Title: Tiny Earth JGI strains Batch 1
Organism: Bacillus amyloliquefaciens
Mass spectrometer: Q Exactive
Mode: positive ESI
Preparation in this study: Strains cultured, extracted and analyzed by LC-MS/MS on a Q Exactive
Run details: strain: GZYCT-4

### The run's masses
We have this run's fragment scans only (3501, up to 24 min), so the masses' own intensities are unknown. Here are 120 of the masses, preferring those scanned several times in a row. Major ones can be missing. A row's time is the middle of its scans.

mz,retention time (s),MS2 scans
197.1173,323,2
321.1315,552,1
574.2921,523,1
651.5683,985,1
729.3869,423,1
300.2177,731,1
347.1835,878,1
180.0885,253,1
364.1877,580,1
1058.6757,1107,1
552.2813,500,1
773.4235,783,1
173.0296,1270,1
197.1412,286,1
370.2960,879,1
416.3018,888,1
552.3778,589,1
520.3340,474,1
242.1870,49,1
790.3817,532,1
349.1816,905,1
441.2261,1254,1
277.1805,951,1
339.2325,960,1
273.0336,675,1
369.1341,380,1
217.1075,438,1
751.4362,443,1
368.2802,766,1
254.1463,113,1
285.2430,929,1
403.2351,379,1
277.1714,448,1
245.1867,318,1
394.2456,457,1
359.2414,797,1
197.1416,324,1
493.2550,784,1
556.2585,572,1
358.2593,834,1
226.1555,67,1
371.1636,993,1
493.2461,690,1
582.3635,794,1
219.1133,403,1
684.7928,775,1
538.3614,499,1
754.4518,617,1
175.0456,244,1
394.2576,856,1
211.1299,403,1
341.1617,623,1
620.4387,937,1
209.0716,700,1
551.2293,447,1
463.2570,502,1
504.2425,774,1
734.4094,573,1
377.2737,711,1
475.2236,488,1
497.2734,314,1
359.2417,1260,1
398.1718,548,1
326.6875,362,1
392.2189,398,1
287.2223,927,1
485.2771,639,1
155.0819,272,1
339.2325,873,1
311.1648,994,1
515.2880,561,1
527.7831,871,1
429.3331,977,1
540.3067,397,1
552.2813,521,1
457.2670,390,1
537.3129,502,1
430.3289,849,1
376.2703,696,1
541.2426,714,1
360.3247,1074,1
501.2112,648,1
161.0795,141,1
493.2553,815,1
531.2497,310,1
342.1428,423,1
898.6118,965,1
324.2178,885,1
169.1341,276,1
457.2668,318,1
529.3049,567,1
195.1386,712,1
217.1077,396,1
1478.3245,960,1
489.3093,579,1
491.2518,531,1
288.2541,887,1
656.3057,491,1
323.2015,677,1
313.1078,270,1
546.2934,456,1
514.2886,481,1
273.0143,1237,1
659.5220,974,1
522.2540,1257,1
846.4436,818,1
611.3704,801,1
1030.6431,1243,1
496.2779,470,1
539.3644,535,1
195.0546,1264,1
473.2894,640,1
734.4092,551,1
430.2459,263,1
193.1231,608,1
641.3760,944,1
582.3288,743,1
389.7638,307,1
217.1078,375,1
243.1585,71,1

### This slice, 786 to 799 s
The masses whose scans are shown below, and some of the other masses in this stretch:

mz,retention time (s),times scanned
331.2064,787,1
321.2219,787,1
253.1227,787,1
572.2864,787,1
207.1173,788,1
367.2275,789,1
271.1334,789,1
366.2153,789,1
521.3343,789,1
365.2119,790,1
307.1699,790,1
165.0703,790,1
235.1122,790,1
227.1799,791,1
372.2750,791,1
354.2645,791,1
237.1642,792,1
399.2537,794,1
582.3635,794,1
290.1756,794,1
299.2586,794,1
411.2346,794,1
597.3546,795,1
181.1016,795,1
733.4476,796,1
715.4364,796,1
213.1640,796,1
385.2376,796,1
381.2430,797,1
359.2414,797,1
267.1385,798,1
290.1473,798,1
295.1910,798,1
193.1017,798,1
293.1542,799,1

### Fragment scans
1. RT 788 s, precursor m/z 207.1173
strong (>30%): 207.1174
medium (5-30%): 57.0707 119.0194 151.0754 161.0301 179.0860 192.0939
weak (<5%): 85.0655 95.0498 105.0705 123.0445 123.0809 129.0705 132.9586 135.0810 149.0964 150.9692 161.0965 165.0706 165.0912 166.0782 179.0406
Composition C16H15+; not identified further. Possibly formed in the source.

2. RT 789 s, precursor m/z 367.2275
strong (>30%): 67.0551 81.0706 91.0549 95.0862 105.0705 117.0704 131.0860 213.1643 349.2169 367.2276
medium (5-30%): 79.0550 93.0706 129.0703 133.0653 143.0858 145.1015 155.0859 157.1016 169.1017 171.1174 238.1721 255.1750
Composition C24H31O3+; not identified further.
Assigned peaks:
367.2276: C24H31O3+ (precursor)
349.2169: C24H29O2+ (loss of H2O)
255.1750: C18H23O+ (loss of C6H8O2)
238.1721: C18H22+•
213.1643: C16H21+ (loss of C8H10O3)
171.1174: C13H15+ (loss of C11H16O3)
169.1017: C13H13+ (loss of C11H18O3)
157.1016: C12H13+
155.0859: C12H11+
145.1015: C11H13+
143.0858: C11H11+
133.0653: C9H9O+
131.0860: C10H11+
129.0703: C10H9+
117.0704: C9H9+
105.0705: C8H9+
95.0862: C7H11+
93.0706: C7H9+
91.0549: C7H7+
81.0706: C6H9+
79.0550: C6H7+
67.0551: C5H7+

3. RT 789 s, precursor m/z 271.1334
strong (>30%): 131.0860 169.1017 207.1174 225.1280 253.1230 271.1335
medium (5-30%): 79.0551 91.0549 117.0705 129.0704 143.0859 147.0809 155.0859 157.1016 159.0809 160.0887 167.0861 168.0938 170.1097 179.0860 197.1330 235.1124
Composition C17H19O3+; not identified further.
Assigned peaks:
271.1335: C17H19O3+ (precursor)
253.1230: C17H17O2+ (loss of H2O)
235.1124: C17H15O+ (loss of 2 H2O)
225.1280: C16H17O+ (loss of CH2O2)
207.1174: C16H15+ (loss of CH2O2 + H2O)
197.1330: C15H17+ (loss of C2H2O3)
179.0860: C14H11+ (loss of C3H8O3)
170.1097: C13H14+•
169.1017: C13H13+ (loss of C4H6O3)
168.0938: C13H12+•
167.0861: C13H11+ (loss of C4H8O3)
160.0887: C11H12O+•
159.0809: C11H11O+ (loss of C6H8O2)
157.1016: C12H13+ (loss of C5H6O3)
155.0859: C12H11+ (loss of C5H8O3)
147.0809: C10H11O+ (loss of C7H8O2)
143.0859: C11H11+ (loss of C6H8O3)
131.0860: C10H11+ (loss of C7H8O3)
129.0704: C10H9+ (loss of C7H10O3)
117.0705: C9H9+ (loss of C8H10O3)
91.0549: C7H7+ (loss of C10H12O3)
79.0551: C6H7+ (loss of C11H12O3)

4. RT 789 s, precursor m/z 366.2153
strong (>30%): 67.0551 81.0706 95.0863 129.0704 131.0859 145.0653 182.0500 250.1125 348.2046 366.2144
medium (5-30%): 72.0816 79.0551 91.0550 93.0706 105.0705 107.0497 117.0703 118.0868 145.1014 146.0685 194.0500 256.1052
Tentative composition C24H29O3+. What was isolated is the M+1 isotope of that ion.

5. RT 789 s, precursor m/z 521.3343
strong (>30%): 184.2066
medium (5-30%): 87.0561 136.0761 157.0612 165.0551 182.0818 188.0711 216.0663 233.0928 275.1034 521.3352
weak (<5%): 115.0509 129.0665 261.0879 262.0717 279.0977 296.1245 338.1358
Low-mass fragments fit 157.0612 C6H9N2O3+, 136.0761 C8H10NO+, 87.0561 C3H7N2O+. Tentative formulas, best first: C27H45N4O6+, score 0.29. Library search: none.

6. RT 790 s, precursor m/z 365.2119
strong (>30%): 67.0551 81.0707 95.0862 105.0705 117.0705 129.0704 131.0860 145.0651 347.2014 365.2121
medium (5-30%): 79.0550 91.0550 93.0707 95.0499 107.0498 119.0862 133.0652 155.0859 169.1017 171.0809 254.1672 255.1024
Composition C24H29O3+; not identified further.
Assigned peaks:
365.2121: C24H29O3+ (precursor)
347.2014: C24H27O2+ (loss of H2O)
255.1024: C16H15O3+ (loss of C8H14)
254.1672: C18H22O+•
171.0809: C12H11O+ (loss of C12H18O2)
169.1017: C13H13+ (loss of C11H16O3)
155.0859: C12H11+
145.0651: C10H9O+
133.0652: C9H9O+
131.0860: C10H11+
129.0704: C10H9+
119.0862: C9H11+
117.0705: C9H9+
107.0498: C7H7O+
105.0705: C8H9+
95.0862: C7H11+
95.0499: C6H7O+
93.0707: C7H9+
91.0550: C7H7+
81.0707: C6H9+
79.0550: C6H7+
67.0551: C5H7+

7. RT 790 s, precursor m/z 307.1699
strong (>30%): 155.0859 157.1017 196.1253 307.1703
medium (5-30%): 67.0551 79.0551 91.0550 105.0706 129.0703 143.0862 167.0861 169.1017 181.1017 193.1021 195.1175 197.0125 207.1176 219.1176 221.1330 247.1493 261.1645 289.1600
Composition C21H23O2+; not identified further.
Assigned peaks:
307.1703: C21H23O2+ (precursor)
289.1600: C21H21O+ (loss of H2O)
261.1645: C20H21+ (loss of CH2O2)
247.1493: C19H19+ (loss of C2H4O2)
221.1330: C17H17+ (loss of C4H6O2)
219.1176: C17H15+ (loss of C4H8O2)
207.1176: C16H15+ (loss of C5H8O2)
196.1253: C15H16+•
195.1175: C15H15+ (loss of C6H8O2)
193.1021: C15H13+ (loss of C6H10O2)
181.1017: C14H13+ (loss of C7H10O2)
169.1017: C13H13+ (loss of C8H10O2)
167.0861: C13H11+ (loss of C8H12O2)
157.1017: C12H13+ (loss of C9H10O2)
155.0859: C12H11+ (loss of C9H12O2)
143.0862: C11H11+ (loss of C10H12O2)
129.0703: C10H9+ (loss of C11H14O2)
105.0706: C8H9+
91.0550: C7H7+
79.0551: C6H7+
67.0551: C5H7+

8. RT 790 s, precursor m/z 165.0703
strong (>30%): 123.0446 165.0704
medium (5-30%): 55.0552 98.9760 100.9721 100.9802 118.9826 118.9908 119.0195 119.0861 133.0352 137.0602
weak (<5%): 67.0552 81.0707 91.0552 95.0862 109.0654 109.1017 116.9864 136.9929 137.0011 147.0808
No formula scored well. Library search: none.

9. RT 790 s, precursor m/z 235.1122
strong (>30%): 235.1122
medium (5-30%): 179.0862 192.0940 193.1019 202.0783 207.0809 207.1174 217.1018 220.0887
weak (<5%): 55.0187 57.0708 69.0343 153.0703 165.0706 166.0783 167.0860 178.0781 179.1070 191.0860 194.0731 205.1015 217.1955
Composition C17H15O+; not identified further.
Assigned peaks:
235.1122: C17H15O+ (precursor)
220.0887: C16H12O+•
217.1018: C17H13+ (loss of H2O)
207.1174: C16H15+ (loss of CO)
207.0809: C15H11O+ (loss of C2H4)
205.1015: C16H13+ (loss of CH2O)
202.0783: C16H10+•
194.0731: C14H10O+•
193.1019: C15H13+ (loss of C2H2O)
192.0940: C15H12+•
191.0860: C15H11+ (loss of C2H4O)
179.0862: C14H11+ (loss of C3H4O)
167.0860: C13H11+ (loss of C4H4O)
165.0706: C13H9+ (loss of C4H6O)
153.0703: C12H9+ (loss of C5H6O)
69.0343: C4H5O+ (loss of C13H10)
55.0187: C3H3O+ (loss of C14H12)

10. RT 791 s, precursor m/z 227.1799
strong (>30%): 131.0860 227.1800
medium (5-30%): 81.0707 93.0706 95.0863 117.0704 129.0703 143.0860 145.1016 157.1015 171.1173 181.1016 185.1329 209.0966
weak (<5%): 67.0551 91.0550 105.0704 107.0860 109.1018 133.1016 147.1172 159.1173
Composition C17H23+; not identified further.
Assigned peaks:
227.1800: C17H23+ (precursor)
185.1329: C14H17+ (loss of C3H6)
171.1173: C13H15+ (loss of C4H8)
159.1173: C12H15+ (loss of C5H8)
157.1015: C12H13+ (loss of C5H10)
147.1172: C11H15+ (loss of C6H8)
145.1016: C11H13+ (loss of C6H10)
143.0860: C11H11+ (loss of C6H12)
133.1016: C10H13+ (loss of C7H10)
131.0860: C10H11+ (loss of C7H12)
129.0703: C10H9+ (loss of C7H14)
117.0704: C9H9+ (loss of C8H14)
109.1018: C8H13+ (loss of C9H10)
107.0860: C8H11+ (loss of C9H12)
105.0704: C8H9+ (loss of C9H14)
95.0863: C7H11+ (loss of C10H12)
93.0706: C7H9+ (loss of C10H14)
91.0550: C7H7+ (loss of C10H16)
81.0707: C6H9+ (loss of C11H14)
67.0551: C5H7+ (loss of C12H16)

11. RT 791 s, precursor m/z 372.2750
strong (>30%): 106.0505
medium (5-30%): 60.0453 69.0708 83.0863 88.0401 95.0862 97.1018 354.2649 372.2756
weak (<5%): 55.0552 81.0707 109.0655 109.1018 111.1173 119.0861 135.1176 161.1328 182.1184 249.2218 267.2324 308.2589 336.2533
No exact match. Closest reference: 3-hydroxyhexadecanoyl serine, CCCCCCCCCCCCCC(O)CC(=O)NC(CO)C(=O)O ([M+H]+ 360.2744), shifted by +12.0000 (+C). (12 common, 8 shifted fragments) So [M+H]+ of C20H37NO5. The formula is firmer than the structure.
Assigned peaks:
372.2756: C20H38NO5+ (precursor)
354.2649: C20H36NO4+ (loss of H2O)
308.2589: C19H34NO2+ (loss of CH2O2 + H2O)
249.2218: C17H29O+ (loss of C3H9NO4)
161.1328: C12H17+
135.1176: C10H15+
119.0861: C9H11+
111.1173: C8H15+
109.1018: C8H13+
109.0655: C7H9O+
106.0505: C3H8NO3+
97.1018: C7H13+
95.0862: C7H11+
88.0401: C3H6NO2+
83.0863: C6H11+
81.0707: C6H9+
69.0708: C5H9+
60.0453: C2H6NO+
55.0552: C4H7+

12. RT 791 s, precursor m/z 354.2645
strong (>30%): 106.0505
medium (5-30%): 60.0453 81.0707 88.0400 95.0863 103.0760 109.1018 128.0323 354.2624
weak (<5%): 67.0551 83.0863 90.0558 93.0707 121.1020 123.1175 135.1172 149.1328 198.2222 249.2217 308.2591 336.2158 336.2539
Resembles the [M+H]+ spectrum of FA 15:1 amide of serine (m/z 328.2482); the precursor differs by +C2H2. 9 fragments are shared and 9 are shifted. That gives C20H35NO4 ([M+H]+). Most simply C2H2 more (two carbons and a double bond), position undetermined. The formula is firmer than the structure.
Assigned peaks:
354.2624: C20H36NO4+ (precursor)
149.1328: C11H17+
135.1172: C10H15+
123.1175: C9H15+
121.1020: C9H13+
109.1018: C8H13+
106.0505: C3H8NO3+
95.0863: C7H11+
93.0707: C7H9+
88.0400: C3H6NO2+
83.0863: C6H11+
81.0707: C6H9+
67.0551: C5H7+
60.0453: C2H6NO+

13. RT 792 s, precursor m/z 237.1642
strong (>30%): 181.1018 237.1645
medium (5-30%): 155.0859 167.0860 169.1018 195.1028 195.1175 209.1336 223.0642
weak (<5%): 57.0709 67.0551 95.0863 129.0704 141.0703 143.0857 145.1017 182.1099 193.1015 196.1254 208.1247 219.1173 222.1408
Composition C18H21+; not identified further.
Assigned peaks:
237.1645: C18H21+ (precursor)
209.1336: C16H17+ (loss of C2H4)
195.1175: C15H15+ (loss of C3H6)
193.1015: C15H13+ (loss of C3H8)
181.1018: C14H13+ (loss of C4H8)
169.1018: C13H13+ (loss of C5H8)
167.0860: C13H11+ (loss of C5H10)
155.0859: C12H11+ (loss of C6H10)
145.1017: C11H13+ (loss of C7H8)
143.0857: C11H11+ (loss of C7H10)
141.0703: C11H9+ (loss of C7H12)
129.0704: C10H9+ (loss of C8H12)
95.0863: C7H11+ (loss of C11H10)
67.0551: C5H7+ (loss of C13H14)
57.0709: C4H9+ (loss of C14H12)

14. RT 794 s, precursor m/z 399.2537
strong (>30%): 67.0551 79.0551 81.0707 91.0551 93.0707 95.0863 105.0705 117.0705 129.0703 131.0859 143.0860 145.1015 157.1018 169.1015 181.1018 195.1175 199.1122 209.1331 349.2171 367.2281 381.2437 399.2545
Composition C25H35O4+; not identified further.
Assigned peaks:
399.2545: C25H35O4+ (precursor)
381.2437: C25H33O3+ (loss of H2O)
367.2281: C24H31O3+ (loss of CH4O)
349.2171: C24H29O2+
209.1331: C16H17+ (loss of C9H18O4)
199.1122: C14H15O+
195.1175: C15H15+
181.1018: C14H13+
169.1015: C13H13+
157.1018: C12H13+
145.1015: C11H13+
143.0860: C11H11+
131.0859: C10H11+
129.0703: C10H9+
117.0705: C9H9+
105.0705: C8H9+
95.0863: C7H11+
93.0707: C7H9+
91.0551: C7H7+
81.0707: C6H9+
79.0551: C6H7+
67.0551: C5H7+
Ranked candidates for C25H36O5 [M+H-H2O]+:
20% Remiprostol, COC(=O)CCC=CCCC1C(=O)CC(O)C1C=CCC(C)(O)C=CC1=CCCC1
80% other

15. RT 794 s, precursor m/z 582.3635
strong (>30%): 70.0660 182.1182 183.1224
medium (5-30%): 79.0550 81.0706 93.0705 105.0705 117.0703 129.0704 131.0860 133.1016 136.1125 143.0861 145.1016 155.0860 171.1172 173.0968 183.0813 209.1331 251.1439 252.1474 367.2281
Low-mass fragments fit 171.1172 C13H15+, 155.0860 C12H11+, 145.1016 C11H13+, 143.0861 C11H11+, 136.1125 C9H14N+, 133.1016 C10H13+, 131.0860 C10H11+, 129.0704 C10H9+, 117.0703 C9H9+, 105.0705 C8H9+, 93.0705 C7H9+, 81.0706 C6H9+, 79.0550 C6H7+. No formula scored well. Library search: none.

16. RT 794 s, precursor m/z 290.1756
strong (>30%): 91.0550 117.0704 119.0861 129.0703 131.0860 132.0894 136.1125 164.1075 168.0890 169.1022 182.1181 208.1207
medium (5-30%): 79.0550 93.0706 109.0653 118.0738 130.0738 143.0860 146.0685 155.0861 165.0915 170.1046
Composition C17H24NO3+; not identified further.
Assigned peaks:
182.1181: C10H16NO2+ (loss of C7H8O)
169.1022: C13H13+ (loss of C4H11NO3)
165.0915: C10H13O2+ (loss of C7H11NO)
164.1075: C10H14NO+ (loss of C7H10O2)
155.0861: C12H11+ (loss of C5H13NO3)
143.0860: C11H11+ (loss of C6H13NO3)
136.1125: C9H14N+ (loss of C8H10O3)
131.0860: C10H11+ (loss of C7H13NO3)
129.0703: C10H9+ (loss of C7H15NO3)
119.0861: C9H11+ (loss of C8H13NO3)
117.0704: C9H9+ (loss of C8H15NO3)
109.0653: C7H9O+ (loss of C10H15NO2)
93.0706: C7H9+ (loss of C10H15NO3)
91.0550: C7H7+ (loss of C10H17NO3)
79.0550: C6H7+

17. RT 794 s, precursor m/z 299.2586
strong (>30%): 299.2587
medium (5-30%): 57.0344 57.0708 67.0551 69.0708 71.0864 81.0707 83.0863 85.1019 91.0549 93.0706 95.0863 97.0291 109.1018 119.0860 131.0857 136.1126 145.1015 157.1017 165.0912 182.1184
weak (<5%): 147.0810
Tentatively the lipid MG 15:0 (C18H36O4, [M+H-H2O]+).
Assigned peaks:
299.2587: C18H35O3+ (precursor)
145.1015: C11H13+
131.0857: C10H11+
119.0860: C9H11+
109.1018: C8H13+ (loss of C10H22O3)
97.0291: C5H5O2+
95.0863: C7H11+
93.0706: C7H9+
91.0549: C7H7+
85.1019: C6H13+
83.0863: C6H11+
81.0707: C6H9+
71.0864: C5H11+
69.0708: C5H9+
67.0551: C5H7+
57.0708: C4H9+
57.0344: C3H5O+

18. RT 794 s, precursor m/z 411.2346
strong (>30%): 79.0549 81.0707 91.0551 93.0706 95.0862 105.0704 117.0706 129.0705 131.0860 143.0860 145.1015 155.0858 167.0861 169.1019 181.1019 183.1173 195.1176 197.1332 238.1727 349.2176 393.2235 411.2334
Losses from the precursor: H2O to 393.2235. Low-mass fragments fit 169.1019 C13H13+, 155.0858 C12H11+, 145.1015 C11H13+, 143.0860 C11H11+, 131.0860 C10H11+, 129.0705 C10H9+, 117.0706 C9H9+, 105.0704 C8H9+, 95.0862 C7H11+, 93.0706 C7H9+, 79.0549 C6H7+. No formula scored well. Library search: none.

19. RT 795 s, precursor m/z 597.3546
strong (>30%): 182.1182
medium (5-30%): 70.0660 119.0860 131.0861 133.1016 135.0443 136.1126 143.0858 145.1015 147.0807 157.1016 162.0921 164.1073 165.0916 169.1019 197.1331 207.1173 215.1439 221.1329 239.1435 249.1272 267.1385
Tentative composition C34H49N2O7+.
Assigned peaks:
267.1385: C18H19O2+
239.1435: C17H19O+
221.1329: C17H17+
215.1439: C15H19O+
207.1173: C16H15+
197.1331: C15H17+
182.1182: C10H16NO2+
169.1019: C13H13+
165.0916: C10H13O2+
164.1073: C10H14NO+
162.0921: C10H12NO+
157.1016: C12H13+
147.0807: C10H11O+
145.1015: C11H13+
143.0858: C11H11+
136.1126: C9H14N+
135.0443: C8H7O2+
133.1016: C10H13+
131.0861: C10H11+
119.0860: C9H11+
70.0660: C4H8N+

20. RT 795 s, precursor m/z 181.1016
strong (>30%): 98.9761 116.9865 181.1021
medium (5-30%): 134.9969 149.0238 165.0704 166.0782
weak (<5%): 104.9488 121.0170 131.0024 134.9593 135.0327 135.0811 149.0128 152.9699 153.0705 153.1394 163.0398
Composition C14H13+; not identified further. Possibly formed in the source.

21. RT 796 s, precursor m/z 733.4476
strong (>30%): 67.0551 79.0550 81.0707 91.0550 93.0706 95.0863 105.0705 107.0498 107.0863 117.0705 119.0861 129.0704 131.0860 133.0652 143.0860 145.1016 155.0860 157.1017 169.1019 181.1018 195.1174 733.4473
Low-mass fragments fit 169.1019 C13H13+, 157.1017 C12H13+, 155.0860 C12H11+, 145.1016 C11H13+, 143.0860 C11H11+, 131.0860 C10H11+, 129.0704 C10H9+, 119.0861 C9H11+, 117.0705 C9H9+, 107.0863 C8H11+, 107.0498 C7H7O+, 105.0705 C8H9+, 95.0863 C7H11+, 93.0706 C7H9+, 91.0550 C7H7+, 81.0707 C6H9+. No formula scored well. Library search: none.

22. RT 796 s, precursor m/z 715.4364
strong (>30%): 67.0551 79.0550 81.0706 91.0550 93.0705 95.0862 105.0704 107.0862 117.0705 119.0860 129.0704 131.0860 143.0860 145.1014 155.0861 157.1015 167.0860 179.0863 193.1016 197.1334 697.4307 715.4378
Low-mass fragments fit 157.1015 C12H13+, 155.0861 C12H11+, 145.1014 C11H13+, 143.0860 C11H11+, 131.0860 C10H11+, 129.0704 C10H9+, 119.0860 C9H11+, 117.0705 C9H9+, 107.0862 C8H11+, 105.0704 C8H9+, 95.0862 C7H11+, 93.0705 C7H9+, 91.0550 C7H7+, 81.0706 C6H9+, 79.0550 C6H7+. Tentative formulas, best first: C48H59O5+, score 0.10. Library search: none.

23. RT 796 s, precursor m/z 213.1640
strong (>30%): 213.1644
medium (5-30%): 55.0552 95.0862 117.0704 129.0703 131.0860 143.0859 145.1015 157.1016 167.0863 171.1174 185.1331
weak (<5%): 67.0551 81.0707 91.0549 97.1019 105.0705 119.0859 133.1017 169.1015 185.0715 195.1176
Composition C16H21+; not identified further.
Assigned peaks:
213.1644: C16H21+ (precursor)
185.1331: C14H17+ (loss of C2H4)
171.1174: C13H15+ (loss of C3H6)
169.1015: C13H13+ (loss of C3H8)
157.1016: C12H13+ (loss of C4H8)
145.1015: C11H13+ (loss of C5H8)
143.0859: C11H11+ (loss of C5H10)
133.1017: C10H13+ (loss of C6H8)
131.0860: C10H11+ (loss of C6H10)
129.0703: C10H9+ (loss of C6H12)
119.0859: C9H11+ (loss of C7H10)
117.0704: C9H9+ (loss of C7H12)
105.0705: C8H9+ (loss of C8H12)
97.1019: C7H13+ (loss of C9H8)
95.0862: C7H11+ (loss of C9H10)
91.0549: C7H7+ (loss of C9H14)
81.0707: C6H9+ (loss of C10H12)
67.0551: C5H7+ (loss of C11H14)
55.0552: C4H7+ (loss of C12H14)

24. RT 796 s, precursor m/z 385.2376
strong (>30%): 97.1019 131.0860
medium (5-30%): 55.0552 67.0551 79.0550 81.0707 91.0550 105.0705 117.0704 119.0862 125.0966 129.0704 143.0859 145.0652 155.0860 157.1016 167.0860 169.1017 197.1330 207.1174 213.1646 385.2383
Composition C24H33O4+; not identified further.
Assigned peaks:
385.2383: C24H33O4+ (precursor)
213.1646: C16H21+ (loss of C8H12O4)
207.1174: C16H15+ (loss of C8H18O4)
197.1330: C15H17+ (loss of C9H16O4)
169.1017: C13H13+
167.0860: C13H11+
157.1016: C12H13+
155.0860: C12H11+
145.0652: C10H9O+
143.0859: C11H11+
131.0860: C10H11+
129.0704: C10H9+
125.0966: C8H13O+
119.0862: C9H11+
117.0704: C9H9+
105.0705: C8H9+
97.1019: C7H13+
91.0550: C7H7+
81.0707: C6H9+
79.0550: C6H7+
67.0551: C5H7+
55.0552: C4H7+

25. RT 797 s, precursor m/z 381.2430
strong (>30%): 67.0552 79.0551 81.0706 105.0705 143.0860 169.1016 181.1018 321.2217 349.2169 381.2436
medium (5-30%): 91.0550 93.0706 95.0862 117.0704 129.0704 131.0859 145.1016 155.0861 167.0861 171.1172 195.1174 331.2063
Composition C25H33O3+; not identified further.
Assigned peaks:
381.2436: C25H33O3+ (precursor)
349.2169: C24H29O2+ (loss of CH4O)
331.2063: C24H27O+
321.2217: C23H29O+ (loss of C2H4O2)
195.1174: C15H15+ (loss of C10H18O3)
181.1018: C14H13+
171.1172: C13H15+
169.1016: C13H13+
167.0861: C13H11+
155.0861: C12H11+
145.1016: C11H13+
143.0860: C11H11+
131.0859: C10H11+
129.0704: C10H9+
117.0704: C9H9+
105.0705: C8H9+
95.0862: C7H11+
93.0706: C7H9+
91.0550: C7H7+
81.0706: C6H9+
79.0551: C6H7+
67.0552: C5H7+

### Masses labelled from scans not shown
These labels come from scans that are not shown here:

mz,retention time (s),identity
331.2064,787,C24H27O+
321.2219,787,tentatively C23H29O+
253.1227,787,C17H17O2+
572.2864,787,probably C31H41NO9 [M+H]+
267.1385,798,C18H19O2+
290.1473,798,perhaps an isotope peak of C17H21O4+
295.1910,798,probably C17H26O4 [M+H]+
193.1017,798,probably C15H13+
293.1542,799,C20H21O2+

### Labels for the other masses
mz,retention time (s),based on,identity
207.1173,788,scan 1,probably C16H15+
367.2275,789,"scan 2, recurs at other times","C24H31O3+ (perhaps background, or a peak's tail)"
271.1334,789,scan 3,C17H19O3+
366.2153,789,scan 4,perhaps an isotope peak of C24H29O3+
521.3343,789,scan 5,unlabelled
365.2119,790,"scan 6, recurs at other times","C24H29O3+ (perhaps background, or a peak's tail)"
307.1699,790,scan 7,C21H23O2+
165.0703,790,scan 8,unlabelled
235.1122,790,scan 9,C17H15O+
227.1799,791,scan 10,C17H23+
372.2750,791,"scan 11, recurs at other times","probably C20H37NO5 [M+H]+ (perhaps background, or a peak's tail)"
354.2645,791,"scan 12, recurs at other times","probably C20H35NO4 [M+H]+ (perhaps background, or a peak's tail)"
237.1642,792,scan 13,C18H21+
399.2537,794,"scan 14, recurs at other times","C25H35O4+ (perhaps background, or a peak's tail)"
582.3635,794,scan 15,unlabelled
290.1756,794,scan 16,C17H24NO3+
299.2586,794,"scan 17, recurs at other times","tentatively MG 15:0, C18H36O4 [M+H-H2O]+ (perhaps background, or a peak's tail)"
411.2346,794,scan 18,unlabelled
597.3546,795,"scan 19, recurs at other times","tentatively C34H49N2O7+ (perhaps background, or a peak's tail)"
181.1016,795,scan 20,probably C14H13+
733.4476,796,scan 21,unlabelled
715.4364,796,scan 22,unlabelled
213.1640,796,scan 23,C16H21+
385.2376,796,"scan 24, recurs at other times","C24H33O4+ (perhaps background, or a peak's tail)"
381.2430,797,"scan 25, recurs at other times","C25H33O3+ (perhaps background, or a peak's tail)"
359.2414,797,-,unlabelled